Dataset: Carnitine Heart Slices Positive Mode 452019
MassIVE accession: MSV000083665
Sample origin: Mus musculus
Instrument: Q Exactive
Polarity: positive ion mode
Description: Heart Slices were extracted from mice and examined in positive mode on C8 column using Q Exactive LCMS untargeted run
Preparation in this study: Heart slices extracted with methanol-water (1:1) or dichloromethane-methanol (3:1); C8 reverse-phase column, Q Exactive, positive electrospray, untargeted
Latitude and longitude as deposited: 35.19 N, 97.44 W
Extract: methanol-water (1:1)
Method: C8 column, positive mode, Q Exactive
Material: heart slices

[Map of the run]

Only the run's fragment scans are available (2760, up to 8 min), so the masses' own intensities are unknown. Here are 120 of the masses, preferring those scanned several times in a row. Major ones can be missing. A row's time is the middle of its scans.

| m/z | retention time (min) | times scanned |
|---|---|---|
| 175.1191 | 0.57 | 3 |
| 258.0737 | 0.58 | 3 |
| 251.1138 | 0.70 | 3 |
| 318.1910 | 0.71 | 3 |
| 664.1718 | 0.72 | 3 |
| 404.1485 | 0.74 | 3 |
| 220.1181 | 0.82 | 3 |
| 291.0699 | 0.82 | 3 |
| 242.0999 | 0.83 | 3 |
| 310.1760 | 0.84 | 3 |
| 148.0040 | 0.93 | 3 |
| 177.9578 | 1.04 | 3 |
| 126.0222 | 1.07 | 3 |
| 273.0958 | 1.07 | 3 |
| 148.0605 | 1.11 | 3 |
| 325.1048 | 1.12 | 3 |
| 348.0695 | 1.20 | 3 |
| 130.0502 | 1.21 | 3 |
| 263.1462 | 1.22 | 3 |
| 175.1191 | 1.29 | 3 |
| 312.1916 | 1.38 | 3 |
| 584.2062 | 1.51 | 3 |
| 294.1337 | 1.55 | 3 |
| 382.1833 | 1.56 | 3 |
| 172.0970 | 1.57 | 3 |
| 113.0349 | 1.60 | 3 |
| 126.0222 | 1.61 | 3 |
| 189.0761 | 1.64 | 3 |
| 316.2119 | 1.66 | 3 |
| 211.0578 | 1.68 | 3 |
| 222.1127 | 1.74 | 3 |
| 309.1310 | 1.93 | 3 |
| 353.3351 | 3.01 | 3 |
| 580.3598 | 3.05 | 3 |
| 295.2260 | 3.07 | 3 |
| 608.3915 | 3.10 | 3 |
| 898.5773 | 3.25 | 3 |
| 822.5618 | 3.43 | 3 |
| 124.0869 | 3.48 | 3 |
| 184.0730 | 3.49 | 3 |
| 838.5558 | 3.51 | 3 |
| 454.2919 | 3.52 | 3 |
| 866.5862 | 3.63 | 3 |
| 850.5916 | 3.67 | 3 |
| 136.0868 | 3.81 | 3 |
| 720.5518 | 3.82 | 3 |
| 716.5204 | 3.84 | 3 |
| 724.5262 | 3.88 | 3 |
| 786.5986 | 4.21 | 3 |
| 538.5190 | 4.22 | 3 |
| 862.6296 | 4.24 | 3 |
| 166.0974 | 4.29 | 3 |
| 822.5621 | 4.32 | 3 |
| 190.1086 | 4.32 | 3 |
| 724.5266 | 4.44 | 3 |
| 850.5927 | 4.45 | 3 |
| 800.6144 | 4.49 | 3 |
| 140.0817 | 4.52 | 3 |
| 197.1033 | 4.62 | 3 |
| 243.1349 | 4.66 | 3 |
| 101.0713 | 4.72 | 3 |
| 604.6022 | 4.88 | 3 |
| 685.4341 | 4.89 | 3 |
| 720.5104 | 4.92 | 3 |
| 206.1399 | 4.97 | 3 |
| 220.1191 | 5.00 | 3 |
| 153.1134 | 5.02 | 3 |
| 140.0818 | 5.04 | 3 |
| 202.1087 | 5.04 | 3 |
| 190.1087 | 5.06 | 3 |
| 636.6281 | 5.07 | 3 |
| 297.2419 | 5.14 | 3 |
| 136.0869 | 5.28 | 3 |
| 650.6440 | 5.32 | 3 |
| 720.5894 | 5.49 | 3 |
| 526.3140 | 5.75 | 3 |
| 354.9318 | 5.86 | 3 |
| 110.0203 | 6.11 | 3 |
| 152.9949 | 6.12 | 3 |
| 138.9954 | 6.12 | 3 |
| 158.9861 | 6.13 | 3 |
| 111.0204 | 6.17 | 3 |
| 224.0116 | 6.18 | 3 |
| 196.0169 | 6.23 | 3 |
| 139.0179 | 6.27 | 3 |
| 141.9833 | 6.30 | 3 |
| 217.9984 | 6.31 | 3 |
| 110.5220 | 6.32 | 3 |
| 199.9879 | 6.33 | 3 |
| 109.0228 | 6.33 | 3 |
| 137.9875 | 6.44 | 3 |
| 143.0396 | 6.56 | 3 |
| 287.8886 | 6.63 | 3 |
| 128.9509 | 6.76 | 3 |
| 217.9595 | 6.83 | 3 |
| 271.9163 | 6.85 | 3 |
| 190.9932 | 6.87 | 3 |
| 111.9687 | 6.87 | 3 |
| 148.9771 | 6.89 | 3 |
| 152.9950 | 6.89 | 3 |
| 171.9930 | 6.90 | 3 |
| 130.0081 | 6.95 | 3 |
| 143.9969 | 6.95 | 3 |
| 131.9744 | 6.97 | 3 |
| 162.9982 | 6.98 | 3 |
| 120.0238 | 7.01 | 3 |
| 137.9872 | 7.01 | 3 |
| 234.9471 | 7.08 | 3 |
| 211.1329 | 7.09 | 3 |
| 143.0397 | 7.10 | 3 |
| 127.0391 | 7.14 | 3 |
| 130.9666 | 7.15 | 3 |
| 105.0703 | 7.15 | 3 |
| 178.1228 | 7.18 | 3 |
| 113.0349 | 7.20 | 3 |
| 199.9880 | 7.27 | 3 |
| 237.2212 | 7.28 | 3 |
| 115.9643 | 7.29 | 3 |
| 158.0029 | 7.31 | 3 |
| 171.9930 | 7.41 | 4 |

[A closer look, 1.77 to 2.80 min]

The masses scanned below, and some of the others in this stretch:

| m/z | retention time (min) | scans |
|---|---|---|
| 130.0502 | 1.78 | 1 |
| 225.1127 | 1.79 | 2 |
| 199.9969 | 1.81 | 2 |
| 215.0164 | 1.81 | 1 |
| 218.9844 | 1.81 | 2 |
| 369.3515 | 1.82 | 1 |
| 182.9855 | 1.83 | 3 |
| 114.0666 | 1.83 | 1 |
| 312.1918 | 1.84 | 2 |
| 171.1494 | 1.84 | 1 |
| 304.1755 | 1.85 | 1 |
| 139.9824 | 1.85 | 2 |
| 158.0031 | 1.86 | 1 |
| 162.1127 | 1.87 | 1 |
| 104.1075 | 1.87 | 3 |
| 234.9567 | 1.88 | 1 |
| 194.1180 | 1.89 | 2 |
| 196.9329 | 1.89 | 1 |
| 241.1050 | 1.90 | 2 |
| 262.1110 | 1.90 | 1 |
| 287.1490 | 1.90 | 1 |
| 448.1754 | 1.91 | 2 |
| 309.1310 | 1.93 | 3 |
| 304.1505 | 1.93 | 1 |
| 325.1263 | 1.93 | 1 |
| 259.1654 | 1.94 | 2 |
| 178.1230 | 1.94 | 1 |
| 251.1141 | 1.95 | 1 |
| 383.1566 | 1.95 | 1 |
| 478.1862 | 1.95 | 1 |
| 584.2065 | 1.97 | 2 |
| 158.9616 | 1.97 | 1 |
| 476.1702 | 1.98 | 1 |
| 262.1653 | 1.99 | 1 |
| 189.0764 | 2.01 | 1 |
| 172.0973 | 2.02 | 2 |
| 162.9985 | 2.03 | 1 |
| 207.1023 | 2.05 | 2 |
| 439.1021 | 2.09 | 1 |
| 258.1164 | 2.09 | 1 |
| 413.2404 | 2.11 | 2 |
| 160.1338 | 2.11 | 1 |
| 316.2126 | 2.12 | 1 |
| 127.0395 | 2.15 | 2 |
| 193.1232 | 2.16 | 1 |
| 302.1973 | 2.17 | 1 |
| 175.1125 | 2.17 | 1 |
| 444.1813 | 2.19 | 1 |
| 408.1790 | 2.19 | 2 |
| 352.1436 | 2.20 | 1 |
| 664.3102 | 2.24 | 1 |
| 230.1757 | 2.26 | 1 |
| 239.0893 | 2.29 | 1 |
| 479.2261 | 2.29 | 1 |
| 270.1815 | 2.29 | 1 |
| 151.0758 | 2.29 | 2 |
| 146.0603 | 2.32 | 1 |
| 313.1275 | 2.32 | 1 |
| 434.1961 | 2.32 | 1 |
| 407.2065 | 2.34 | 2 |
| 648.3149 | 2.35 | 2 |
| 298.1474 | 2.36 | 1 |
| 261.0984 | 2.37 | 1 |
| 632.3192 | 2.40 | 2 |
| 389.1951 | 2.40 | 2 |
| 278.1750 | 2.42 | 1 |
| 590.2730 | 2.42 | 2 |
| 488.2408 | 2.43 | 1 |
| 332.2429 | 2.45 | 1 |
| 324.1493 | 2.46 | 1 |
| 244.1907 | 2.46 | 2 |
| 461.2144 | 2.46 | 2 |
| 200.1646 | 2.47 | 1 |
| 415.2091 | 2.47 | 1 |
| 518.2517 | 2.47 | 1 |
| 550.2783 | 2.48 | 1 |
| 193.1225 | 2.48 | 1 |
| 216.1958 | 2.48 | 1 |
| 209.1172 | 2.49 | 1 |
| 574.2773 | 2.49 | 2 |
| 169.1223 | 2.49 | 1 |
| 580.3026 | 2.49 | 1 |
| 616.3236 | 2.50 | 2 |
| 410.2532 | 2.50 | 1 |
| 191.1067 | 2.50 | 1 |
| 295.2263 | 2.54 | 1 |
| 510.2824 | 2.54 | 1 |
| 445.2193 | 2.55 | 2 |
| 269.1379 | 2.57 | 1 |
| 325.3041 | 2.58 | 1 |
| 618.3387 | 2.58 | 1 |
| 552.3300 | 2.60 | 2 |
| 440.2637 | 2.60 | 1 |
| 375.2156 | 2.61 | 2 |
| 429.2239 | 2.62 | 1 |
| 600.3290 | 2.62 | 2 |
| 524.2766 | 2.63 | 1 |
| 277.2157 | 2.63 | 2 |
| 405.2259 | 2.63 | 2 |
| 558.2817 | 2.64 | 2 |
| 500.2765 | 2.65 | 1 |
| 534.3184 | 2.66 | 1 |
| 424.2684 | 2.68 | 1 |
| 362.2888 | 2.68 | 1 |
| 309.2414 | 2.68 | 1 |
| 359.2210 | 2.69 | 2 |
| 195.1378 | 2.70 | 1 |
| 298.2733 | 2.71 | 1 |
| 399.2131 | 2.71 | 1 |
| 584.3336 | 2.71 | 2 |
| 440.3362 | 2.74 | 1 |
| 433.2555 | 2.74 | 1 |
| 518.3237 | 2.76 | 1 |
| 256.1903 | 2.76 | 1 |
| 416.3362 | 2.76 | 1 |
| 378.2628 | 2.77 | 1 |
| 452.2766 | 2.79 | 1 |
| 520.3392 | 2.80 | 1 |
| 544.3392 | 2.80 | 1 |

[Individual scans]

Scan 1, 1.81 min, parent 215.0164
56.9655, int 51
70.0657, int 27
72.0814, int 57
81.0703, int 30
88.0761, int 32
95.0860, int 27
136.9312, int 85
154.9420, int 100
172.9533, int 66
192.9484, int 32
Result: No formula scored well. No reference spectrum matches.

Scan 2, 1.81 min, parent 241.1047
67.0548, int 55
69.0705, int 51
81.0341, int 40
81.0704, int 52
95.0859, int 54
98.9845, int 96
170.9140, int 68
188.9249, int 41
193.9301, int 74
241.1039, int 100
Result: Fragments with one fitting formula: 95.0859 C7H11+, 81.0704 C6H9+, 69.0705 C5H9+, 67.0548 C5H7+. No formula scored well. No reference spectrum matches.

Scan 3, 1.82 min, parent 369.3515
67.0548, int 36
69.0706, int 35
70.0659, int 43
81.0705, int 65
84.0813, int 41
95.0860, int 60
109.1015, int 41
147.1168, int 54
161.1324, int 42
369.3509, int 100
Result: Fragments with one fitting formula: 161.1324 C12H17+, 147.1168 C11H15+, 109.1015 C8H13+, 95.0860 C7H11+, 84.0813 C5H10N+, 81.0705 C6H9+, 70.0659 C4H8N+, 69.0706 C5H9+, 67.0548 C5H7+. Possible markers: 84.0813 (lysine or pipecolate immonium), 70.0659 (proline immonium). No formula scored well. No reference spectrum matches.

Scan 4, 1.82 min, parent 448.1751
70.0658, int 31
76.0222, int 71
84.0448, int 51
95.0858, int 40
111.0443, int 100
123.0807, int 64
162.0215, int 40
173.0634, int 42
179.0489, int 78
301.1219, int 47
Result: Fragments with one fitting formula: 95.0858 C7H11+, 84.0448 C4H6NO+, 70.0658 C4H8N+. Possible markers: 84.0448 (glutamate or glutamine fragment), 70.0658 (proline immonium). Ranked ion formulas (unconfirmed): C18H30N3O8S+, score 0.17. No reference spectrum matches.

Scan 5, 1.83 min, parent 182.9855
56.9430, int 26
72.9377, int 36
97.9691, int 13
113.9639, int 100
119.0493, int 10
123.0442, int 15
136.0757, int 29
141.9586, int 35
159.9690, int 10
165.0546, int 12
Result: Reads as inorganic or metal-containing ion. (p = 0.80)

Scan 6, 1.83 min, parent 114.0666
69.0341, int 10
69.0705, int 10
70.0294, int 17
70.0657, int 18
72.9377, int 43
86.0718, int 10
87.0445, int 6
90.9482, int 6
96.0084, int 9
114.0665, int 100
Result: Tentative composition C4H8N3O+. A better scan would help confirm this.

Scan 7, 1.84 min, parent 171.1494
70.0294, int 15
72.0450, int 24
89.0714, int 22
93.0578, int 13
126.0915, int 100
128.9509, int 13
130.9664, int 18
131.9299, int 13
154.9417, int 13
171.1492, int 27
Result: C9H19N2O+; most likely C9H18N2O as [M+H]+. No structure assigned. (p = 0.80).
Fragment ions: 171.1492: C9H19N2O+ (precursor) | 126.0915: C7H12NO+ | 93.0578: C6H7N+• | 89.0714: C3H9N2O+ | 72.0450: C3H6NO+ | 70.0294: C3H4NO+

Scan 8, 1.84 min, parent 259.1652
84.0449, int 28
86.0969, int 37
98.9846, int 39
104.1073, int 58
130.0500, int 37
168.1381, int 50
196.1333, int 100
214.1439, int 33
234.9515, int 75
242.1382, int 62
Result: Tentative composition C12H23N2O4+. (p = 0.77). Class: Carboxylic acids and derivatives.
Fragment ions: 242.1382: C12H20NO4+ | 214.1439: C11H20NO3+ | 196.1333: C11H18NO2+ | 168.1381: C10H18NO+ | 130.0500: C5H8NO3+ | 104.1073: C5H14NO+ | 86.0969: C5H12N+ | 84.0449: C4H6NO+

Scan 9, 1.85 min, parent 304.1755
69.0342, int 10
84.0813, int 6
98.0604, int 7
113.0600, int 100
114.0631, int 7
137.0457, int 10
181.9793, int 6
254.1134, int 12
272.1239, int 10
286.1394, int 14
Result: Tentatively C=C(C)C(=O)OCCOCCOCCOC(=O)C(=C)C (C14H22O6, [M+NH4]+). (p = 0.63).
Structure candidates for C14H22O6 [M+NH4]+, most likely first: 0.63 C=C(C)C(=O)OCCOCCOCCOC(=O)C(=C)C | 0.37 something else
Fragment ions: 137.0457: C4H9O5+ | 113.0600: C6H9O2+ | 69.0342: C4H5O+

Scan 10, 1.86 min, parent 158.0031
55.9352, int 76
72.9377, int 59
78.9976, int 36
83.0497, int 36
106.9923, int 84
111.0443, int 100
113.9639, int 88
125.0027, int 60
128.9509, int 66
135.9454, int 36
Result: Reads as inorganic or metal-containing ion. (p = 0.80)

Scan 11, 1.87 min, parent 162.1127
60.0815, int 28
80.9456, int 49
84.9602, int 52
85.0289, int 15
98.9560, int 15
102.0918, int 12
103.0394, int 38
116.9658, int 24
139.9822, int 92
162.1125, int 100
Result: Ion formula C7H16NO3+; adduct and structure open. Some main peaks are unassigned, so the spectrum may be mixed.

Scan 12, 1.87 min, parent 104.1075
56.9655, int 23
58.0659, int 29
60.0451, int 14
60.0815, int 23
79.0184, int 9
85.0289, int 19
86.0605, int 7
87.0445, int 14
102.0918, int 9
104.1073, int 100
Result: Tentative composition C5H14NO+.

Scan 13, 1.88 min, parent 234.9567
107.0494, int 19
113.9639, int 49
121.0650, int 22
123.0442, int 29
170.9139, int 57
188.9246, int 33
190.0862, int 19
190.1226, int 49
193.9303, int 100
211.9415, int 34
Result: Probably not a sample metabolite as such: iron adduct ion, FeC5H8N2O3Cl+. A better scan would help confirm this. (p = 0.77)

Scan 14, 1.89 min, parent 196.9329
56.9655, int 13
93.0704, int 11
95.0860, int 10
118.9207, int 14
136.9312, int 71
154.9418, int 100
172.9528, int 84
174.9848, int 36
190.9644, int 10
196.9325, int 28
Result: No formula scored well. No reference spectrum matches.

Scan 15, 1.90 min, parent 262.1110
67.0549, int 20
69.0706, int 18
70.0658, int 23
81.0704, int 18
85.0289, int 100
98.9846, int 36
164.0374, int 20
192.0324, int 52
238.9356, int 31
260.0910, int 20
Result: Fragments with one fitting formula: 85.0289 C4H5O2+, 81.0704 C6H9+, 70.0658 C4H8N+, 69.0706 C5H9+, 67.0549 C5H7+. Possible markers: 70.0658 (proline immonium). No formula scored well. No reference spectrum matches.

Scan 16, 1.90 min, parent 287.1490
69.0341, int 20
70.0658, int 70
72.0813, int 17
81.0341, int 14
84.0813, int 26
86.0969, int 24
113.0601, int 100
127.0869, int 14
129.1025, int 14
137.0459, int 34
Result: Fragments with one fitting formula: 86.0969 C5H12N+, 84.0813 C5H10N+, 81.0341 C5H5O+, 72.0813 C4H10N+, 70.0658 C4H8N+, 69.0341 C4H5O+. Possible markers: 84.0813 (lysine or pipecolate immonium), 70.0658 (proline immonium). No formula scored well. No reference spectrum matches.

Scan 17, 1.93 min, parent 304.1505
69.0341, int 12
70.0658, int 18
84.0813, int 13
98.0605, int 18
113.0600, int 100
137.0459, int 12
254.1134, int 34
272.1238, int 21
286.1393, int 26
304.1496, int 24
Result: Ranked ion formulas (unconfirmed): C12H22N3O6+, score 0.78. If right, neutral C12H21N3O6, [M+H]+. Assuming C12H22N3O6+: assigned ions: 286.1393 C12H20N3O5+, 272.1238 C11H18N3O5+, 254.1134 C11H16N3O4+, 113.0600 C6H9O2+, 98.0605 C5H8NO+, 84.0813 C5H10N+, 70.0658 C4H8N+, 69.0341 C4H5O+. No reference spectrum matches.

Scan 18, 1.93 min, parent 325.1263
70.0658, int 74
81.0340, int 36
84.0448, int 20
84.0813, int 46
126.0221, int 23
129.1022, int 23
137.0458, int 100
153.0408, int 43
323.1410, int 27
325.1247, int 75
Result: Fragments with one fitting formula: 84.0813 C5H10N+, 84.0448 C4H6NO+, 81.0340 C5H5O+, 70.0658 C4H8N+. Possible markers: 84.0813 (lysine or pipecolate immonium), 84.0448 (glutamate or glutamine fragment), 70.0658 (proline immonium). No formula scored well. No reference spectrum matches.

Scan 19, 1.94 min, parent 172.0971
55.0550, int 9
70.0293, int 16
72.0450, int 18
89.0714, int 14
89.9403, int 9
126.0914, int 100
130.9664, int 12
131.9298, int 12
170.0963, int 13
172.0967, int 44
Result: C8H14NO3+; most likely C8H13NO3 as [M+H]+. No structure assigned. (p = 0.80).
Fragment ions: 172.0967: C8H14NO3+ (precursor) | 126.0914: C7H12NO+ | 72.0450: C3H6NO+ | 70.0293: C3H4NO+ | 55.0550: C4H7+

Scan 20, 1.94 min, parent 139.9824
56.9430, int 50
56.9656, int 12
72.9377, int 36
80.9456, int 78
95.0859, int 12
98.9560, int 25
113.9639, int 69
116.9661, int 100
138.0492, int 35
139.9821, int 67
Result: Reads as inorganic or metal-containing ion. (p = 0.80)

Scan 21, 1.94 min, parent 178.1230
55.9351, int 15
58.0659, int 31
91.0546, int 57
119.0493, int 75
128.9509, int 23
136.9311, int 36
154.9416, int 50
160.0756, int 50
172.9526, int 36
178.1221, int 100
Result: Ion formula C11H16NO+; adduct and structure open. A better scan would help confirm this.

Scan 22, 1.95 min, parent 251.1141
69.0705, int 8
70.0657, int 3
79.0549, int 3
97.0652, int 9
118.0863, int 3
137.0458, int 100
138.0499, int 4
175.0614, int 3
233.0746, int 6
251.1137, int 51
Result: Tentative composition C11H15N4O3+. A better scan would help confirm this. (p = 0.57).
Fragment ions: 251.1137: C11H15N4O3+ (precursor) | 137.0458: C5H5N4O+ | 97.0652: C6H9O+ | 69.0705: C5H9+

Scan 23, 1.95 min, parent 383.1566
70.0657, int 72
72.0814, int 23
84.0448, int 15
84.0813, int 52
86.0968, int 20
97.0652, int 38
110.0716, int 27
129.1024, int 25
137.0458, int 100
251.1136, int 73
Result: Tentative composition C19H24N2NaO5+. Another ion of the same compound would help confirm this. (p = 0.57).
Fragment ions: 137.0458: C4H9O5+ | 129.1024: C6H13N2O+ | 97.0652: C6H9O+ | 86.0968: C5H12N+ | 84.0813: C5H10N+ | 84.0448: C4H6NO+ | 72.0814: C4H10N+ | 70.0657: C4H8N+

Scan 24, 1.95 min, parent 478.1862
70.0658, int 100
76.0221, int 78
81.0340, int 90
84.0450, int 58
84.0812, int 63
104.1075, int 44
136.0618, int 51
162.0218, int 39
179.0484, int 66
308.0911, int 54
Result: Fragments with one fitting formula: 104.1075 C5H14NO+, 84.0812 C5H10N+, 84.0450 C4H6NO+, 81.0340 C5H5O+, 70.0658 C4H8N+. Possible markers: 104.1075 (choline), 84.0812 (lysine or pipecolate immonium), 84.0450 (glutamate or glutamine fragment). No formula scored well. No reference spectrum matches.

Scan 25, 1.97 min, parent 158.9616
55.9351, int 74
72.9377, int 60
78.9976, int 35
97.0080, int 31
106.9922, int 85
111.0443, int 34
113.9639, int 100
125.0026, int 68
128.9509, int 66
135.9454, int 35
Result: Reads as salt cluster ion. (p = 0.80)

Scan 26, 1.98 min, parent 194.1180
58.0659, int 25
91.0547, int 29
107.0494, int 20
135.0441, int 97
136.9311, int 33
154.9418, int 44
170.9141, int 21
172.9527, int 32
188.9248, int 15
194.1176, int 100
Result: C11H16NO2+; most likely C11H15NO2 as [M+H]+. No structure assigned. (p = 0.84).
Fragment ions: 194.1176: C11H16NO2+ (precursor) | 135.0441: C8H7O2+ | 107.0494: C7H7O+ | 91.0547: C7H7+ | 58.0659: C3H8N+

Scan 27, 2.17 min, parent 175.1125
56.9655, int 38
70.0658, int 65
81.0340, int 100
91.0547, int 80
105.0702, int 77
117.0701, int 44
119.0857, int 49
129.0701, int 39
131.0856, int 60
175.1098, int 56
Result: Fragments with one fitting formula: 131.0856 C10H11+, 129.0701 C10H9+, 119.0857 C9H11+, 117.0701 C9H9+, 105.0702 C8H9+, 91.0547 C7H7+, 81.0340 C5H5O+. Possible markers: 91.0547 (benzyl or tropylium). No formula scored well. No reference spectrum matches.

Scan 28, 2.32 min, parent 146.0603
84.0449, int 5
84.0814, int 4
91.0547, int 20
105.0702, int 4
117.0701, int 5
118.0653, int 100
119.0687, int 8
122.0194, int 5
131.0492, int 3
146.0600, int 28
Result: Ion formula C9H8NO+; adduct and structure open. (p = 1.00).
Fragment ions: 146.0600: C9H8NO+ (precursor) | 118.0653: C8H8N+ | 91.0547: C7H7+

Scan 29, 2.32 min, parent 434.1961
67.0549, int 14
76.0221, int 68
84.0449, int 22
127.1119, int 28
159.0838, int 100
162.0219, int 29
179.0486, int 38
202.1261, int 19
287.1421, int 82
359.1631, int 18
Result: C18H32N3O7S+; most likely C18H31N3O7S as [M+H]+. No structure assigned. (p = 0.97). Class: Carboxylic acids and derivatives.
Structure candidates for C18H31N3O7S [M+H]+, most likely first: 0.21 CCCCCC(=O)CCSCC(NC(=O)CCC(N)C(=O)O)C(=O)NCC(=O)O (in silico) | 0.79 something else
Fragment ions: 359.1631: C16H27N2O5S+ | 287.1421: C13H23N2O3S+ | 202.1261: C10H20NOS+ | 179.0486: C5H11N2O3S+ | 162.0219: C5H8NO3S+ | 159.0838: C8H15OS+ | 127.1119: C8H15O+ | 84.0449: C4H6NO+ | 76.0221: C2H6NS+ | 67.0549: C5H7+

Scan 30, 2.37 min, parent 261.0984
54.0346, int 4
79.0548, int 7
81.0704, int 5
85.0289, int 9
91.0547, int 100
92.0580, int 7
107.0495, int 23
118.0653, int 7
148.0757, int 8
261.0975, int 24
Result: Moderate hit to Benznidazole, O=C(Cn1ccnc1[N+](=O)[O-])NCc1ccccc1; C12H12N4O3 as [M+H]+. The formula is firmer than the structure. Class: Organic 1,3-dipolar compounds > Allyl-type 1,3-dipolar organic compounds.
Fragment ions: 261.0975: C12H13N4O3+ (precursor) | 148.0757: C9H10NO+ | 118.0653: C8H8N+ | 107.0495: C7H7O+ | 91.0547: C7H7+ | 79.0548: C6H7+ | 54.0346: C3H4N+

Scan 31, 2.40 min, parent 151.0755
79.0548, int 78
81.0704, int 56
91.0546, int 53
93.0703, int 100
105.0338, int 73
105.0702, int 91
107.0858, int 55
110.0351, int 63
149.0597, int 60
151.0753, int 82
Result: Ion formula C9H11O2+; adduct and structure open. (p = 0.99).
Fragment ions: 151.0753: C9H11O2+ (precursor) | 107.0858: C8H11+ | 105.0702: C8H9+ | 105.0338: C7H5O+ | 93.0703: C7H9+ | 91.0546: C7H7+ | 81.0704: C6H9+ | 79.0548: C6H7+

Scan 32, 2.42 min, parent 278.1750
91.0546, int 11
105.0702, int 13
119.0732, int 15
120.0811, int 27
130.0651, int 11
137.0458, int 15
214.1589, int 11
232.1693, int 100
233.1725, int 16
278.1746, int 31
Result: C16H24NO3+; most likely C16H23NO3 as [M+H]+. No structure assigned. (p = 0.92). Class: Carboxylic acids and derivatives.
Structure candidates for C16H23NO3 [M+H]+, most likely first: 0.18 CCCCCC(=O)CNC(Cc1ccccc1)C(=O)O (in silico) | 0.82 something else
Fragment ions: 278.1746: C16H24NO3+ (precursor) | 232.1693: C15H22NO+ | 214.1589: C15H20N+ | 130.0651: C9H8N+ | 120.0811: C8H10N+ | 119.0732: C8H9N+• | 105.0702: C8H9+ | 91.0546: C7H7+

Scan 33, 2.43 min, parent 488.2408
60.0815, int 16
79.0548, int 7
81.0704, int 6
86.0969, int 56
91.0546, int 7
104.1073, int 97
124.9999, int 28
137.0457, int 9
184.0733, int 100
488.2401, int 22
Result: Ranked ion formulas (unconfirmed): C23H39NO8P+, score 0.85; C28H35NNaO5+, score 0.08. If right, neutral C23H38NO8P, [M+H]+. Assuming C23H39NO8P+: peaks explained: 137.0457 C4H9O5+, 124.9999 C2H6O4P+, 104.1073 C5H14NO+, 91.0546 C7H7+, 86.0969 C5H12N+, 81.0704 C6H9+, 79.0548 C6H7+, 60.0815 C3H10N+. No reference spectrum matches.

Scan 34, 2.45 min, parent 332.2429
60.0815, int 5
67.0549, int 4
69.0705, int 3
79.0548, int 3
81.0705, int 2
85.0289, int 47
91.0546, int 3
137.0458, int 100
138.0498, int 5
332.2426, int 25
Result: [M+H]+ of CAR 10:0;O, C17H33NO5 (rule-based lipid annotation).
Fragment ions: 332.2426: C17H34NO5+ (precursor) | 137.0458: C4H9O5+ | 85.0289: C4H5O2+ | 67.0549: C5H7+ | 60.0815: C3H10N+

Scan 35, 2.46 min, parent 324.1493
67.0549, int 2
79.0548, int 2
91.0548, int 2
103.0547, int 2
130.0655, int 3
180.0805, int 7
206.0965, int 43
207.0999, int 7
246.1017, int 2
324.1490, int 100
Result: C22H18N3+; most likely C22H17N3 as [M+H]+. No structure assigned. (p = 0.76).
Structure candidates for C22H17N3 [M+H]+, most likely first: 0.17 C(=Cc1nnc(-c2ccccc2)n1-c1ccccc1)c1ccccc1 (in silico) | 0.83 something else
Fragment ions: 324.1490: C22H18N3+ (precursor) | 206.0965: C15H12N+ | 180.0805: C13H10N+ | 130.0655: C9H8N+ | 103.0547: C8H7+ | 91.0548: C7H7+ | 79.0548: C6H7+ | 67.0549: C5H7+

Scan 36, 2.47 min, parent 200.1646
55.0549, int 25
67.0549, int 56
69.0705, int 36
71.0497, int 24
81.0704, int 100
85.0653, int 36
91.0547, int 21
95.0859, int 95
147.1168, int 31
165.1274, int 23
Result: Ion formula C11H22NO2+; adduct and structure open. (p = 0.96).
Fragment ions: 165.1274: C11H17O+ | 147.1168: C11H15+ | 95.0859: C7H11+ | 91.0547: C7H7+ | 85.0653: C5H9O+ | 81.0704: C6H9+ | 71.0497: C4H7O+ | 69.0705: C5H9+ | 67.0549: C5H7+ | 55.0549: C4H7+

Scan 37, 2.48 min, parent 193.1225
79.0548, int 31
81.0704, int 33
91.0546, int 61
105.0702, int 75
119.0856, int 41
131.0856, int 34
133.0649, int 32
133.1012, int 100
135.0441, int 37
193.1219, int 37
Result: Ion formula C12H17O2+; adduct and structure open. (p = 1.00).
Fragment ions: 193.1219: C12H17O2+ (precursor) | 135.0441: C8H7O2+ | 133.1012: C10H13+ | 133.0649: C9H9O+ | 131.0856: C10H11+ | 119.0856: C9H11+ | 105.0702: C8H9+ | 91.0546: C7H7+ | 81.0704: C6H9+ | 79.0548: C6H7+

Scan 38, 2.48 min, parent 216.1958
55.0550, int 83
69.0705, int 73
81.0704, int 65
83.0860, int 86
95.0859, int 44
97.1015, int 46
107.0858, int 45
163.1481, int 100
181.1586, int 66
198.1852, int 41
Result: Ion formula C12H26NO2+; adduct and structure open. (p = 1.00).
Fragment ions: 198.1852: C12H24NO+ | 181.1586: C12H21O+ | 163.1481: C12H19+ | 107.0858: C8H11+ | 97.1015: C7H13+ | 95.0859: C7H11+ | 83.0860: C6H11+ | 81.0704: C6H9+ | 69.0705: C5H9+ | 55.0550: C4H7+

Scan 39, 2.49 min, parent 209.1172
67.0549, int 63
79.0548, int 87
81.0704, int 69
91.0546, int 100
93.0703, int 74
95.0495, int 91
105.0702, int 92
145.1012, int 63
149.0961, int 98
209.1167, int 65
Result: Ion formula C12H17O3+; adduct and structure open. Possibly formed in the source. (p = 0.99).
Fragment ions: 209.1167: C12H17O3+ (precursor) | 149.0961: C10H13O+ | 145.1012: C11H13+ | 105.0702: C8H9+ | 95.0495: C6H7O+ | 93.0703: C7H9+ | 91.0546: C7H7+ | 81.0704: C6H9+ | 79.0548: C6H7+ | 67.0549: C5H7+

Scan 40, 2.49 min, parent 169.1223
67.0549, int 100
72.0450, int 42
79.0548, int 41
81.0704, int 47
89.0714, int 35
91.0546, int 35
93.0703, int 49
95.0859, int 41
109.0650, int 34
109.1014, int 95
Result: Ion formula C10H17O2+; adduct and structure open. (p = 1.00).
Fragment ions: 109.1014: C8H13+ | 109.0650: C7H9O+ | 95.0859: C7H11+ | 93.0703: C7H9+ | 91.0546: C7H7+ | 81.0704: C6H9+ | 79.0548: C6H7+ | 67.0549: C5H7+

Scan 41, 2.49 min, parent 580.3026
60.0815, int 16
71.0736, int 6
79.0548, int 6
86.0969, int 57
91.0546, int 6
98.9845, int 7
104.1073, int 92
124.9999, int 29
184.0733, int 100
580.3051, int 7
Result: Fragments with one fitting formula: 104.1073 C5H14NO+, 91.0546 C7H7+, 86.0969 C5H12N+, 79.0548 C6H7+, 60.0815 C3H10N+. Possible markers: 104.1073 (choline). No formula scored well. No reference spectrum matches.

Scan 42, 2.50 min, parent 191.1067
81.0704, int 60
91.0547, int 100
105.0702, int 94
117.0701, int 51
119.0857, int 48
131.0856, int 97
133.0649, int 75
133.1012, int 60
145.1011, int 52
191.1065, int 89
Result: Ion formula C12H15O2+; adduct and structure open. Possibly formed in the source. (p = 0.92).
Fragment ions: 191.1065: C12H15O2+ (precursor) | 145.1011: C11H13+ | 133.1012: C10H13+ | 133.0649: C9H9O+ | 131.0856: C10H11+ | 119.0857: C9H11+ | 117.0701: C9H9+ | 105.0702: C8H9+ | 91.0547: C7H7+ | 81.0704: C6H9+

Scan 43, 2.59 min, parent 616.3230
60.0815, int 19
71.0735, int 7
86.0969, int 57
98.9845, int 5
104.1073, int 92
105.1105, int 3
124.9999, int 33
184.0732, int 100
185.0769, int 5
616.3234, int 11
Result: Tentatively the lipid LPC 22:6;O3 (C30H50NO10P, [M+H]+). (p = 0.67).
Fragment ions: 616.3234: C30H51NO10P+ (precursor) | 124.9999: C2H6O4P+ | 104.1073: C5H14NO+ | 98.9845: H4O4P+ | 86.0969: C5H12N+ | 60.0815: C3H10N+

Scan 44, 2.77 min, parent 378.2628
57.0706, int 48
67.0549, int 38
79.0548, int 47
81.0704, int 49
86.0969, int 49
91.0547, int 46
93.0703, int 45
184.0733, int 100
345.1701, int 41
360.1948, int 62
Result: Fragments with one fitting formula: 93.0703 C7H9+, 91.0547 C7H7+, 86.0969 C5H12N+, 81.0704 C6H9+, 79.0548 C6H7+, 67.0549 C5H7+, 57.0706 C4H9+. Possible markers: 91.0547 (benzyl or tropylium). No formula scored well. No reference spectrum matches.

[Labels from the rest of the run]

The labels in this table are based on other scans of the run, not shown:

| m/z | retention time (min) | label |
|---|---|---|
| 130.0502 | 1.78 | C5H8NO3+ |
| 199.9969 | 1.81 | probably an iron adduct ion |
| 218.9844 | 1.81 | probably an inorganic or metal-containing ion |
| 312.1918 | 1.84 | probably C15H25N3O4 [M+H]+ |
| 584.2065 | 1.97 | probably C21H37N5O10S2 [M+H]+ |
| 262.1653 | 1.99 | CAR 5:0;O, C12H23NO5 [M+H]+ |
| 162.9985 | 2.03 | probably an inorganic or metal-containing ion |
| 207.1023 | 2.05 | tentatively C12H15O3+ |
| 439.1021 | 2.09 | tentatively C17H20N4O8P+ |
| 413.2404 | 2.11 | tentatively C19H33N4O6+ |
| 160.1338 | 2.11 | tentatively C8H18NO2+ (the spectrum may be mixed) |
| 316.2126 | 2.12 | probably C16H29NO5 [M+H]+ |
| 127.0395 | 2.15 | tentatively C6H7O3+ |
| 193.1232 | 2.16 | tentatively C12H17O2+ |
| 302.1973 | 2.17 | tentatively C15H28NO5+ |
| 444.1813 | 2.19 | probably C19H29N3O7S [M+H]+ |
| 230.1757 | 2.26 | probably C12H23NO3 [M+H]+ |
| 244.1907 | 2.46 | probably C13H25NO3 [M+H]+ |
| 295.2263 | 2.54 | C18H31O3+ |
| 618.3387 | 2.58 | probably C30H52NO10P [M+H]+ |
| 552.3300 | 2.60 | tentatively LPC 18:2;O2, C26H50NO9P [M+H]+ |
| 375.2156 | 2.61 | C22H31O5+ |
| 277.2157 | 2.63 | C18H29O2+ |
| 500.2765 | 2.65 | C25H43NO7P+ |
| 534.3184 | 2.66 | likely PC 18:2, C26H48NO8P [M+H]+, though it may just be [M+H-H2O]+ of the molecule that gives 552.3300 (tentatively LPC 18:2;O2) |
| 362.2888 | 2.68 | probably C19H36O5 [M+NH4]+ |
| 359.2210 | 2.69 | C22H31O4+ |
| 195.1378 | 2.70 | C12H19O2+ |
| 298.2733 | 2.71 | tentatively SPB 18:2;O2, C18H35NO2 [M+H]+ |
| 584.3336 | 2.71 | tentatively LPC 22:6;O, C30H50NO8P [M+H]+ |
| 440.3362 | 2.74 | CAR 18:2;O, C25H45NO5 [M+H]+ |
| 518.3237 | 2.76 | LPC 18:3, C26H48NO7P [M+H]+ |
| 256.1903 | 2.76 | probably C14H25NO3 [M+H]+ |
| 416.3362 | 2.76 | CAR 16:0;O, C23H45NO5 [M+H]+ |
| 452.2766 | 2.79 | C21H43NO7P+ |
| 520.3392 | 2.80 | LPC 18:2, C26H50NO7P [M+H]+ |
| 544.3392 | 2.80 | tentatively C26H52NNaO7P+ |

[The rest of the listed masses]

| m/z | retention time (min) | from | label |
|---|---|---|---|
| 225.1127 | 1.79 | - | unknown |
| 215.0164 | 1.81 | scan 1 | unknown |
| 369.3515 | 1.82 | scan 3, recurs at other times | unknown (perhaps background, or a peak's tail) |
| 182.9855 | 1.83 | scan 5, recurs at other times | probably an inorganic or metal-containing ion (perhaps background, or a peak's tail) |
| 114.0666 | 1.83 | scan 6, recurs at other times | tentatively C4H8N3O+ (perhaps background, or a peak's tail) |
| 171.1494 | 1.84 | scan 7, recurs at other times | probably C9H18N2O [M+H]+ (perhaps background, or a peak's tail) |
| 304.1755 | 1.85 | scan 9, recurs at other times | tentatively C=C(C)C(=O)OCCOCCOCCOC(=O)C(=C)C, C14H22O6 [M+NH4]+, usually a lab contaminant (perhaps background, or a peak's tail) |
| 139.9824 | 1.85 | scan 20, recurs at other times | probably an inorganic or metal-containing ion (perhaps background, or a peak's tail) |
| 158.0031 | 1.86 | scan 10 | probably an inorganic or metal-containing ion |
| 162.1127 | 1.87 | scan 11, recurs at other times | probably C7H16NO3+ (the spectrum may be mixed) (perhaps background, or a peak's tail) |
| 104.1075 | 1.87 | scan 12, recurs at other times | tentatively C5H14NO+ (perhaps background, or a peak's tail) |
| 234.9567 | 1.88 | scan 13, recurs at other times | probably an iron adduct ion (perhaps background, or a peak's tail) |
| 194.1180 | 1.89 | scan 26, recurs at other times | probably C11H15NO2 [M+H]+ (perhaps background, or a peak's tail) |
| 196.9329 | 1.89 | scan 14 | unknown |
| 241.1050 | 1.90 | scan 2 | unknown |
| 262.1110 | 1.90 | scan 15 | unknown |
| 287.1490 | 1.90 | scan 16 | unknown |
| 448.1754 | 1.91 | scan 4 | unknown |
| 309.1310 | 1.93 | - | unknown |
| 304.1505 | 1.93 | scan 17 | unknown |
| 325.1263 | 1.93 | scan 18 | unknown |
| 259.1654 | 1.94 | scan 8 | tentatively C12H23N2O4+ |
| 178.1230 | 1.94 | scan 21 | probably C11H16NO+ |
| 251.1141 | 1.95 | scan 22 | tentatively C11H15N4O3+ |
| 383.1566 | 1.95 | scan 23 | tentatively C19H24N2NaO5+ |
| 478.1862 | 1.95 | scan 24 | unknown |
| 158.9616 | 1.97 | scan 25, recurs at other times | probably a salt cluster ion (perhaps background, or a peak's tail) |
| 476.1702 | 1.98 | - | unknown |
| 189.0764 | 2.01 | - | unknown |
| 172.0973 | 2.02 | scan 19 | probably C8H13NO3 [M+H]+ |
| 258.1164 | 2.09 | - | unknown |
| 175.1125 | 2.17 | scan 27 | unknown |
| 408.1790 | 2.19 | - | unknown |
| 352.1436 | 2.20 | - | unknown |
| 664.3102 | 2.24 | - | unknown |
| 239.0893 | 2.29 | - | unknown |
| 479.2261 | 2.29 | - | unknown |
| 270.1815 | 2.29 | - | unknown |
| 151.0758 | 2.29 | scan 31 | C9H11O2+ |
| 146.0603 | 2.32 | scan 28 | C9H8NO+ |
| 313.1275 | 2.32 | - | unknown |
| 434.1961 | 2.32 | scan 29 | probably C18H31N3O7S [M+H]+ |
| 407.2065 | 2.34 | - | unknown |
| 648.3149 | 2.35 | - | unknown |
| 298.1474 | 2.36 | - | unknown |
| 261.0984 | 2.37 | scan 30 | tentatively Benznidazole or an isomer, C12H12N4O3 [M+H]+ |
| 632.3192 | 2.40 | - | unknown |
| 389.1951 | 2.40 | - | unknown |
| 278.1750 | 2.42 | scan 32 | probably C16H23NO3 [M+H]+ |
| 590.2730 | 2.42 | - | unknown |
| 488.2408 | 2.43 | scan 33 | unknown |
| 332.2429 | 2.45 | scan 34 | CAR 10:0;O, C17H33NO5 [M+H]+ |
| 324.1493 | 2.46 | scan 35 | probably C22H17N3 [M+H]+ |
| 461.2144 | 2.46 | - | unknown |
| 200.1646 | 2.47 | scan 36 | C11H22NO2+ |
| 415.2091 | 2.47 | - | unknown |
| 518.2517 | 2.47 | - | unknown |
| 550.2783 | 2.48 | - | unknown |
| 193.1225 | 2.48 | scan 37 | C12H17O2+ |
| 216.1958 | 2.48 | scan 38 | C12H26NO2+ |
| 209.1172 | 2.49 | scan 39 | C12H17O3+ |
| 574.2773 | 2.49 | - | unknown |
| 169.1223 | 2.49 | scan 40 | C10H17O2+ |
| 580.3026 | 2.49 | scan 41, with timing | probably [M+H-2H2O]+ of the molecule that gives 616.3236 (tentatively LPC 22:6;O3) |
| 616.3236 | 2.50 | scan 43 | tentatively LPC 22:6;O3, C30H50NO10P [M+H]+ |
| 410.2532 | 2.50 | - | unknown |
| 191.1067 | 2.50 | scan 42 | C12H15O2+ |
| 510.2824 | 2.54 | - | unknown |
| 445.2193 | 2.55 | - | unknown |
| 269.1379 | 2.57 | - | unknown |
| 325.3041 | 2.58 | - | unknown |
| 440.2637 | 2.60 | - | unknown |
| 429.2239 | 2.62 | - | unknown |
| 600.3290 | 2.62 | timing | probably [M+H-H2O]+ of the molecule that gives 618.3387 (C30H52NO10P) |
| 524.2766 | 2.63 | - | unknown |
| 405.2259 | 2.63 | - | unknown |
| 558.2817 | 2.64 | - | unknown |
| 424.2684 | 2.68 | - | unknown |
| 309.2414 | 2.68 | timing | probably [M+H-2H2O]+ of the molecule that gives 362.2888 (C19H36O5) |
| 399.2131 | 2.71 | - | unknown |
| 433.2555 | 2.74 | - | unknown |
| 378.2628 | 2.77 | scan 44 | unknown |

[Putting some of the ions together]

- At 2.50 min, 2 masses probably come from one molecule, tentatively LPC 22:6;O3 (C30H50NO10P): 616.3236 [M+H]+ and 580.3026 [M+H-2H2O]+.
- At 2.58 min, 2 masses probably come from one molecule, C30H52NO10P: 618.3387 [M+H]+ and 600.3290 [M+H-H2O]+.
- At 2.68 min, 2 masses probably come from one molecule, C19H36O5: 362.2888 [M+NH4]+ and 309.2414 [M+H-2H2O]+.